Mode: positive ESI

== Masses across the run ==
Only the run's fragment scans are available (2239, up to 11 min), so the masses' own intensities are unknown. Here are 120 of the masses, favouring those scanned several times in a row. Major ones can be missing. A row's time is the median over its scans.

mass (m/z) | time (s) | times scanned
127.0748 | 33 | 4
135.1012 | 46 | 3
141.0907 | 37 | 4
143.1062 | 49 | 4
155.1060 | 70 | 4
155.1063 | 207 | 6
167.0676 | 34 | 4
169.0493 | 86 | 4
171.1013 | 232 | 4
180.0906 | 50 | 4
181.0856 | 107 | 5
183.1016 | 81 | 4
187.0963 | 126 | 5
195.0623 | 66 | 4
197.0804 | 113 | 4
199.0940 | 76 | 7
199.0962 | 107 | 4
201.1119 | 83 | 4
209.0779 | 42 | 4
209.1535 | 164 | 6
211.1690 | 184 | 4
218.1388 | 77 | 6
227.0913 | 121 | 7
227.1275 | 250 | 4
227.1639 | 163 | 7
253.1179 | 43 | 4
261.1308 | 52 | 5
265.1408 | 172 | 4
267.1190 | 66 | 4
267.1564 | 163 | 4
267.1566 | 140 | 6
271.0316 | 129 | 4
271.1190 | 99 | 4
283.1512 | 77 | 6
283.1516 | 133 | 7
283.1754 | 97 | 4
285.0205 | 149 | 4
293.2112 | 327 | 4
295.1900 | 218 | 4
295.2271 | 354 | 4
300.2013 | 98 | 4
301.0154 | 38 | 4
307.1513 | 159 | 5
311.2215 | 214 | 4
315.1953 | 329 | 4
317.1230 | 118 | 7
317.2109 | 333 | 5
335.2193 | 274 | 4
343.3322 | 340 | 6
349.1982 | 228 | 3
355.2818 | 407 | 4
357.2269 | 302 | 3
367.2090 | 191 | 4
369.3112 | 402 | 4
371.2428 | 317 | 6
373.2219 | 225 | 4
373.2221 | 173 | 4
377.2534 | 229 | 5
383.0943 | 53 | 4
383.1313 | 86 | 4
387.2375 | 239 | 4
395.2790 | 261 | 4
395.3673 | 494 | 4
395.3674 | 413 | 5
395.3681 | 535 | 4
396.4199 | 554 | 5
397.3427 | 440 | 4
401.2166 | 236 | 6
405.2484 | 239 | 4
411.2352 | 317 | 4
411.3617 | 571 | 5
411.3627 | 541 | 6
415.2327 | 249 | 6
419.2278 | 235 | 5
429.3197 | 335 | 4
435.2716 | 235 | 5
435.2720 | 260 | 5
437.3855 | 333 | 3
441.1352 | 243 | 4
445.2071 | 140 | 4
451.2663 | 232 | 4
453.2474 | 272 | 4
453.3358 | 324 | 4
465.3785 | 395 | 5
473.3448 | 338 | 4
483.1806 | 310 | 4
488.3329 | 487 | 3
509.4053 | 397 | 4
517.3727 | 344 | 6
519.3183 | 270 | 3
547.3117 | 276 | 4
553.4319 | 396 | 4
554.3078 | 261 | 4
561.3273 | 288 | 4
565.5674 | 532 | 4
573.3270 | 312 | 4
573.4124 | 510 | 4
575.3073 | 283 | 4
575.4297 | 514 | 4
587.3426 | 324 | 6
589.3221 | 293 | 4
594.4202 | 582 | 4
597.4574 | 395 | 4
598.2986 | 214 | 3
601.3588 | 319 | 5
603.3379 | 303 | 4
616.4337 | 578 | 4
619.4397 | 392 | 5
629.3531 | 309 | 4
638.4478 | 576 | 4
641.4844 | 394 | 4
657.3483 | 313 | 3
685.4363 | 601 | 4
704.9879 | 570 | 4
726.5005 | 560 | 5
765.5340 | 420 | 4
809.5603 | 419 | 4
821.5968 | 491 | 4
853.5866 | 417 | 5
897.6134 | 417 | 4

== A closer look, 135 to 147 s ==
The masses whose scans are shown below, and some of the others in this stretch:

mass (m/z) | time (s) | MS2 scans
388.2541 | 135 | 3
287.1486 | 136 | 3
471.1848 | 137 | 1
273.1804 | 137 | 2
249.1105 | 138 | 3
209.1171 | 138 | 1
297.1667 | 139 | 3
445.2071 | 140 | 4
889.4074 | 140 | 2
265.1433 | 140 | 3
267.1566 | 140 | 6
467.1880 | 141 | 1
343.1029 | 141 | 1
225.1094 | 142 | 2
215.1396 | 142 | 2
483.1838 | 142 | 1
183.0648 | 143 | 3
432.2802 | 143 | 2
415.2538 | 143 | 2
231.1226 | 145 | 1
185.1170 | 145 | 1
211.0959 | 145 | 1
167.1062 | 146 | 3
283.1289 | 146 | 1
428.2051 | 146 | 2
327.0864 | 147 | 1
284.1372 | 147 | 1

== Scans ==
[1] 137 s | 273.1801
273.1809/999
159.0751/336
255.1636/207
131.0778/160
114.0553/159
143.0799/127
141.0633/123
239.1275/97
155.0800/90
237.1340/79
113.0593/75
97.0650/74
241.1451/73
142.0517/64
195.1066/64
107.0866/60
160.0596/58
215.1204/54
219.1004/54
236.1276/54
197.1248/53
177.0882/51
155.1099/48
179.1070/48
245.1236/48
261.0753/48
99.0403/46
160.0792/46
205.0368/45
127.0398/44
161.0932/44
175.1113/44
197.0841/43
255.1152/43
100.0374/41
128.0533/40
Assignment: Tentative composition C13H25N2O4+. A better scan would help confirm this.

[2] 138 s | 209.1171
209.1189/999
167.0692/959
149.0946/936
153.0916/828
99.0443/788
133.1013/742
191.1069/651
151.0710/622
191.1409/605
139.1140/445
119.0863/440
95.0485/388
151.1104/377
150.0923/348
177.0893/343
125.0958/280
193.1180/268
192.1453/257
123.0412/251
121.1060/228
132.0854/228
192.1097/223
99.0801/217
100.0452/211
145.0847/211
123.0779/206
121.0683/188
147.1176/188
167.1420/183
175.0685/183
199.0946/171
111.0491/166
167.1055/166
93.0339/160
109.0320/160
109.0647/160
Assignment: Composition C12H17O3+; not identified further.

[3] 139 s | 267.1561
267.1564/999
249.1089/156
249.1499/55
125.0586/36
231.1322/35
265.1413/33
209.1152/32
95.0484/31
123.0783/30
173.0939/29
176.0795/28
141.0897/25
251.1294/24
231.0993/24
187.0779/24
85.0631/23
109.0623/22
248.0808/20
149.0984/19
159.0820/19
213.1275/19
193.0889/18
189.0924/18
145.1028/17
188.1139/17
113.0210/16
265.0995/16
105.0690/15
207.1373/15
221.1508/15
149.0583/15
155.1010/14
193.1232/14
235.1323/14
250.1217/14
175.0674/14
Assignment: Tentative composition C13H24NaO4+. A better scan would help confirm this.

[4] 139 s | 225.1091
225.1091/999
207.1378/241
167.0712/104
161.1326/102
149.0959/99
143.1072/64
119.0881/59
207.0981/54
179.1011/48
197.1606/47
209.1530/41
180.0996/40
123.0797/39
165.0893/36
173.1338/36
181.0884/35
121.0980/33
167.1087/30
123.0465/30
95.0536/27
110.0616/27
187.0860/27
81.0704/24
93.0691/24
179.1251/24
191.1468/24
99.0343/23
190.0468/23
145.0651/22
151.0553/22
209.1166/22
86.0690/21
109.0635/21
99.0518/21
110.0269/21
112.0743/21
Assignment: Tentative composition C10H18NaO4+. A better scan would help confirm this.

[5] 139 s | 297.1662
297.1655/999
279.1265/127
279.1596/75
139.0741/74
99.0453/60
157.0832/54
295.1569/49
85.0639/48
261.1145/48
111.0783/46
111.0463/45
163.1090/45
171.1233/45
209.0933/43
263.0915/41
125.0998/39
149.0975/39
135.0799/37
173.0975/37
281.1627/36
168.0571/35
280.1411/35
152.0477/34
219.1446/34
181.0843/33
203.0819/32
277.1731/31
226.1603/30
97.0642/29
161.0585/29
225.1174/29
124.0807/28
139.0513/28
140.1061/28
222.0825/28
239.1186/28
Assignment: Low-mass fragments fit 171.1233 C7H15N4O+, 140.1061 C8H14NO+, 97.0642 C6H9O+.

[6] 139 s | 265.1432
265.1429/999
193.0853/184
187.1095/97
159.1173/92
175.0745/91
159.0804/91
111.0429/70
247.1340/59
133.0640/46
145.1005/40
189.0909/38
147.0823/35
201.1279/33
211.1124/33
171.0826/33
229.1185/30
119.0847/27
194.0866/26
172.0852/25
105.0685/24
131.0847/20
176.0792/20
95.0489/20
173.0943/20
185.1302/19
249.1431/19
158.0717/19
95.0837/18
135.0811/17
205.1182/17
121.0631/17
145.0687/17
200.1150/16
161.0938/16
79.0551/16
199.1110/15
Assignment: Composition C15H21O4+; not identified further. A better scan would help confirm this.
Chance of each structure for C15H20O4 [M+H]+: Michelenolide, C=C1C(=O)OC2C1CCC1(C)OC1CCC1(C)OC21 (13%) | something else (87%)
Fragment ions: 265.1429 precursor | 199.1110 C14H15O+ | 193.0853 C11H13O3+ loss of C4H8O | 189.0909 C12H13O2+ loss of C3H8O2 | 175.0745 C11H11O2+ loss of C4H10O2 | 159.1173 C12H15+ | 159.0804 C11H11O+ | 158.0717 C11H10O+• | 145.1005 C11H13+ | 133.0640 C9H9O+ | 131.0847 C10H11+ | 119.0847 C9H11+ | 111.0429 C6H7O2+ | 95.0489 C6H7O+

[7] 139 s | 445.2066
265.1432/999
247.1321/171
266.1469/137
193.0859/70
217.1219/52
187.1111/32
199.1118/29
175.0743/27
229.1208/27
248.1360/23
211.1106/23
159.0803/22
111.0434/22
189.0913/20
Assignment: [M+H]+ of C21H32O10; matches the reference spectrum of CC12COC(C)(CC(OC3OC(CO)C(O)C(O)C3O)C1)C2(O)C=CC(C)=CC(=O)O. No standard was run, so an isomer is possible. (Lipids and lipid-like molecules / Prenol lipids).
Fragment ions: 265.1432 C15H21O4+ | 247.1321 C15H19O3+ | 229.1208 C15H17O2+ | 217.1219 C14H17O2+ | 211.1106 C15H15O+ | 199.1118 C14H15O+ | 193.0859 C11H13O3+ | 187.1111 C13H15O+ | 111.0434 C6H7O2+

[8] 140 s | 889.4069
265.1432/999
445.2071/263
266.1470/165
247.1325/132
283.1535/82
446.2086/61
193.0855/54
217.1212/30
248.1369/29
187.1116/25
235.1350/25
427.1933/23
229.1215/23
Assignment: Elutes with scan 7, and together they fit one molecule, C21H32O10, as [M+H]+ there and [2M+H]+ here. So this ion is probably C42H65O20+.
Fragment ions: 283.1535 C15H23O5+ | 265.1432 C15H21O4+ | 247.1325 C15H19O3+ | 193.0855 C11H13O3+

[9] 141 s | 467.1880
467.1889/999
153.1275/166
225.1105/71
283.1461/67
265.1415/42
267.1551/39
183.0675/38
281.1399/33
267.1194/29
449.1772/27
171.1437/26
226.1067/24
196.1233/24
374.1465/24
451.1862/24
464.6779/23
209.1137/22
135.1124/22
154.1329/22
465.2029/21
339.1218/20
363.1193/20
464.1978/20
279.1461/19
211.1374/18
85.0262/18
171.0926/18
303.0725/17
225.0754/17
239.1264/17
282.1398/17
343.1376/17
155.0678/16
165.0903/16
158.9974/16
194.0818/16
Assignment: Comes out with scan 7, and together they fit one molecule, C21H32O10, as [M+H]+ there and [M+Na]+ here. So this ion is probably C21H32NaO10+.
Fragment ions: 467.1889 precursor | 449.1772 C21H30NaO9+ loss of H2O | 343.1376 C16H23O8+ | 339.1218 C20H19O5+ | 267.1551 C13H24NaO4+ | 267.1194 C12H20NaO5+ | 239.1264 C13H19O4+ | 225.1105 C12H17O4+ | 225.0754 C11H13O5+ | 209.1137 C10H18NaO3+ | 196.1233 C15H16+• | 165.0903 C10H13O2+ | 155.0678 C6H12NaO3+ | 153.1275 C10H17O+ | 85.0262 C2H6NaO2+

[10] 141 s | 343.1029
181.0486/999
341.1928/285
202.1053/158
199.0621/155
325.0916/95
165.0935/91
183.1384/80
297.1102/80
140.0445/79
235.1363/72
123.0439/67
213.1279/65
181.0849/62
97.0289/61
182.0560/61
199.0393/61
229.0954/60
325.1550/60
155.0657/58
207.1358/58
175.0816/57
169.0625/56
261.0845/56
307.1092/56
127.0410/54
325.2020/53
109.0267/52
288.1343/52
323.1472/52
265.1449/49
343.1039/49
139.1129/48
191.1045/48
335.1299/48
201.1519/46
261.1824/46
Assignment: Ion C15H19O9+, likely [M+H]+ of C15H18O9; structure open. A better scan would help confirm this.
Fragment ions: 343.1039 precursor | 325.0916 C15H17O8+ loss of H2O | 199.0393 C12H7O3+ | 181.0849 C10H13O3+ | 181.0486 C9H9O4+ | 123.0439 C7H7O2+ | 97.0289 C5H5O2+

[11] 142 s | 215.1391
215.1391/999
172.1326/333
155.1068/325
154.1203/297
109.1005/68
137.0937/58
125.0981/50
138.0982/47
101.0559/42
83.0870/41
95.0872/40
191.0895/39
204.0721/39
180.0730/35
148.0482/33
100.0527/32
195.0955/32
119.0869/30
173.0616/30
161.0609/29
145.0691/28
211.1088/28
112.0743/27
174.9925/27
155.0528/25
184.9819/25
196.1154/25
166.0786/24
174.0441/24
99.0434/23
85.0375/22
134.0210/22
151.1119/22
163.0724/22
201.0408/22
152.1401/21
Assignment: Ion C10H19N2O3+, likely [M+H]+ of C10H18N2O3; structure open.
Fragment ions: 215.1391 precursor | 172.1326 C9H18NO2+ loss of HNCO | 155.1068 C9H15O2+ loss of CH4N2O | 109.1005 C8H13+ | 99.0434 C5H7O2+

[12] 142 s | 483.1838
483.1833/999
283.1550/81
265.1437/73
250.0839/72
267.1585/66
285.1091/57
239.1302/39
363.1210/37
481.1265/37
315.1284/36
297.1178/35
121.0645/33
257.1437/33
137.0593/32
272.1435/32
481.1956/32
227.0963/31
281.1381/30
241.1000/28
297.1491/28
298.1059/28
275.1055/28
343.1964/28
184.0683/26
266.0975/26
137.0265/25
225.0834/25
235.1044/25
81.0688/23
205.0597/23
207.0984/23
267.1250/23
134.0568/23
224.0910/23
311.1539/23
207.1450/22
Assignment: Composition C21H32NaO11+; not identified further. This ion alone may not settle the call.

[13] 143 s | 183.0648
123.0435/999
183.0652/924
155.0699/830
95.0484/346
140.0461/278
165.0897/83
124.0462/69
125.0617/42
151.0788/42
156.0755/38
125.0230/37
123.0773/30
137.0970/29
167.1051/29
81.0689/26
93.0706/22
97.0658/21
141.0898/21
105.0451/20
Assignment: Ion C9H11O4+, likely [M+H]+ of C9H10O4; structure open.
Chance of each structure for C9H10O4 [M+H]+: Syringaldehyde, COc1cc(C=O)cc(OC)c1O (28%) | 5-hydroxy-2,4-dimethoxybenzaldehyde, COc1cc(OC)c(C=O)cc1O (3%) | 4-hydroxy-2,5-dimethoxybenzaldehyde, COc1cc(C=O)c(OC)cc1O (3%) | something else (66%)
Fragment ions: 183.0652 precursor | 155.0699 C8H11O3+ loss of CO | 140.0461 C7H8O3+• | 123.0435 C7H7O2+ loss of C2H4O2 | 95.0484 C6H7O+ loss of C3H4O3

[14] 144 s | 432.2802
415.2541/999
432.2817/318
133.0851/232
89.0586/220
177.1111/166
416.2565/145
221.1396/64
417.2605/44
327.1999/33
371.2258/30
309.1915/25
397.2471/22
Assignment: Composition C18H42NO10+; not identified further.

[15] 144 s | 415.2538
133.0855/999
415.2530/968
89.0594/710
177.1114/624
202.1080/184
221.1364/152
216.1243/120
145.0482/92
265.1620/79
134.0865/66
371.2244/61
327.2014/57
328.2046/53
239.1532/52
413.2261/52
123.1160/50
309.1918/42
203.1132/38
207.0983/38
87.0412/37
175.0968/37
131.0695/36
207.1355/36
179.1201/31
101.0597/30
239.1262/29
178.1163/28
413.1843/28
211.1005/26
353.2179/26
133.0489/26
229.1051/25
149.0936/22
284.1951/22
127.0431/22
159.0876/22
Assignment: Likely Nonaethylene glycol, OCCOCCOCCOCCOCCOCCOCCOCCOCCO (C18H38O10, [M+H]+). A better scan would help confirm this.
Chance of each structure for C18H38O10 [M+H]+: Nonaethylene glycol, OCCOCCOCCOCCOCCOCCOCCOCCOCCO (77%) | OCCOCCOCCOCC(COCCO)COCCOCCOCCO (3%) | something else (20%)
Fragment ions: 415.2530 precursor | 327.2014 C14H31O8+ (*OCCOCCOCCOCCOCCOCCOCCO) | 177.1114 C8H17O4+ (*CCOCCOCCOCCO) | 145.0482 C6H9O4+ | 133.0855 C6H13O3+ (*CCOCCOCCO) | 123.1160 C9H15+ | 89.0594 C4H9O2+ (*CCOCCO)

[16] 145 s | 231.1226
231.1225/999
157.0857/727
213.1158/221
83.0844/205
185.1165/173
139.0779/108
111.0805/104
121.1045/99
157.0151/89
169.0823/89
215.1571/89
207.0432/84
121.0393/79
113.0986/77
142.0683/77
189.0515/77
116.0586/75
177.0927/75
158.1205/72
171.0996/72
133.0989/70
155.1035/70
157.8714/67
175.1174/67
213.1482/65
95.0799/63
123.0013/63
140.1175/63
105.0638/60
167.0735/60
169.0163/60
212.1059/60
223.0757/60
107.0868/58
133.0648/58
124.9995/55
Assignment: Composition C11H19O5+; not identified further.

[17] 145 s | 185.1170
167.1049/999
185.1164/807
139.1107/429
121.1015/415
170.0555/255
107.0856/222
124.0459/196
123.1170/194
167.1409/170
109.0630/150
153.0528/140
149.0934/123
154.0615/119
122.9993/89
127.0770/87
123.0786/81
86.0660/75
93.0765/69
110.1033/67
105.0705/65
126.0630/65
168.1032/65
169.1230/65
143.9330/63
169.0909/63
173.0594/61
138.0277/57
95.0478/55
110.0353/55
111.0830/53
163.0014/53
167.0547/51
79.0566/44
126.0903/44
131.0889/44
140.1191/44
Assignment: Ion C10H17O3+, likely [M+H]+ of C10H16O3; structure open.

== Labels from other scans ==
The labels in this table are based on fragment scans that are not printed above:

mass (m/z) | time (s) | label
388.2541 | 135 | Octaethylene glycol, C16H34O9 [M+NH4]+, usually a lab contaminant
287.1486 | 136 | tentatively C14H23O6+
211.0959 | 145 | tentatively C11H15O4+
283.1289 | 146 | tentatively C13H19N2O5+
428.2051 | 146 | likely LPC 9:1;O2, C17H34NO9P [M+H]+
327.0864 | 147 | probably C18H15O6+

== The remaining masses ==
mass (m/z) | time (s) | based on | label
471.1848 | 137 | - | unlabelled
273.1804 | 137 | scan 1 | tentatively C13H25N2O4+
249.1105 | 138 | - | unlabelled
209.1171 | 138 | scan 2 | probably C12H17O3+
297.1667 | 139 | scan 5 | unlabelled
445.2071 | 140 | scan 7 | putatively CC(C=CC1(O)C2(C)COC1(C)CC(OC1OC(CO)C(O)C(O)C1O)C2)=CC(=O)O or an isomer, C21H32O10 [M+H]+
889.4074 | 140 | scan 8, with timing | probably [2M+H]+ of the molecule that gives 445.2071 (C21H32O10)
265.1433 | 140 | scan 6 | probably C15H21O4+
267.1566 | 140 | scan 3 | tentatively C13H24NaO4+
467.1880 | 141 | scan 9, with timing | probably [M+Na]+ of the molecule that gives 445.2071 (C21H32O10)
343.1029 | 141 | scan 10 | probably C15H18O9 [M+H]+
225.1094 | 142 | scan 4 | tentatively C10H18NaO4+
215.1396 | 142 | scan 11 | probably C10H18N2O3 [M+H]+
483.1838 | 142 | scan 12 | probably C21H32NaO11+
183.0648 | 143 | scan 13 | probably C9H10O4 [M+H]+
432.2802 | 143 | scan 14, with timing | probably [M+NH4]+ of the molecule that gives 415.2538 (likely Nonaethylene glycol), usually a lab contaminant
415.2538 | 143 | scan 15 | likely Nonaethylene glycol, C18H38O10 [M+H]+, usually a lab contaminant
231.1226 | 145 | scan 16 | probably C11H19O5+
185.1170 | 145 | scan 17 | probably C10H16O3 [M+H]+
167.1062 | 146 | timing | probably [M+H-H2O]+ of the molecule that gives 185.1170 (C10H16O3)
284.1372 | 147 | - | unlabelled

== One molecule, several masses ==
- At 140 s, 3 masses probably come from one molecule, putatively CC(C=CC1(O)C2(C)COC1(C)CC(OC1OC(CO)C(O)C(O)C1O)C2)=CC(=O)O or an isomer (C21H32O10): 445.2071 [M+H]+, 467.1880 [M+Na]+ and 889.4074 [2M+H]+.
- At 143 s, 2 masses probably come from one molecule, likely Nonaethylene glycol (C18H38O10), usually a lab contaminant: 415.2538 [M+H]+ and 432.2802 [M+NH4]+.
- At 145 s, 2 masses probably come from one molecule, C10H16O3: 185.1170 [M+H]+ and 167.1062 [M+H-H2O]+.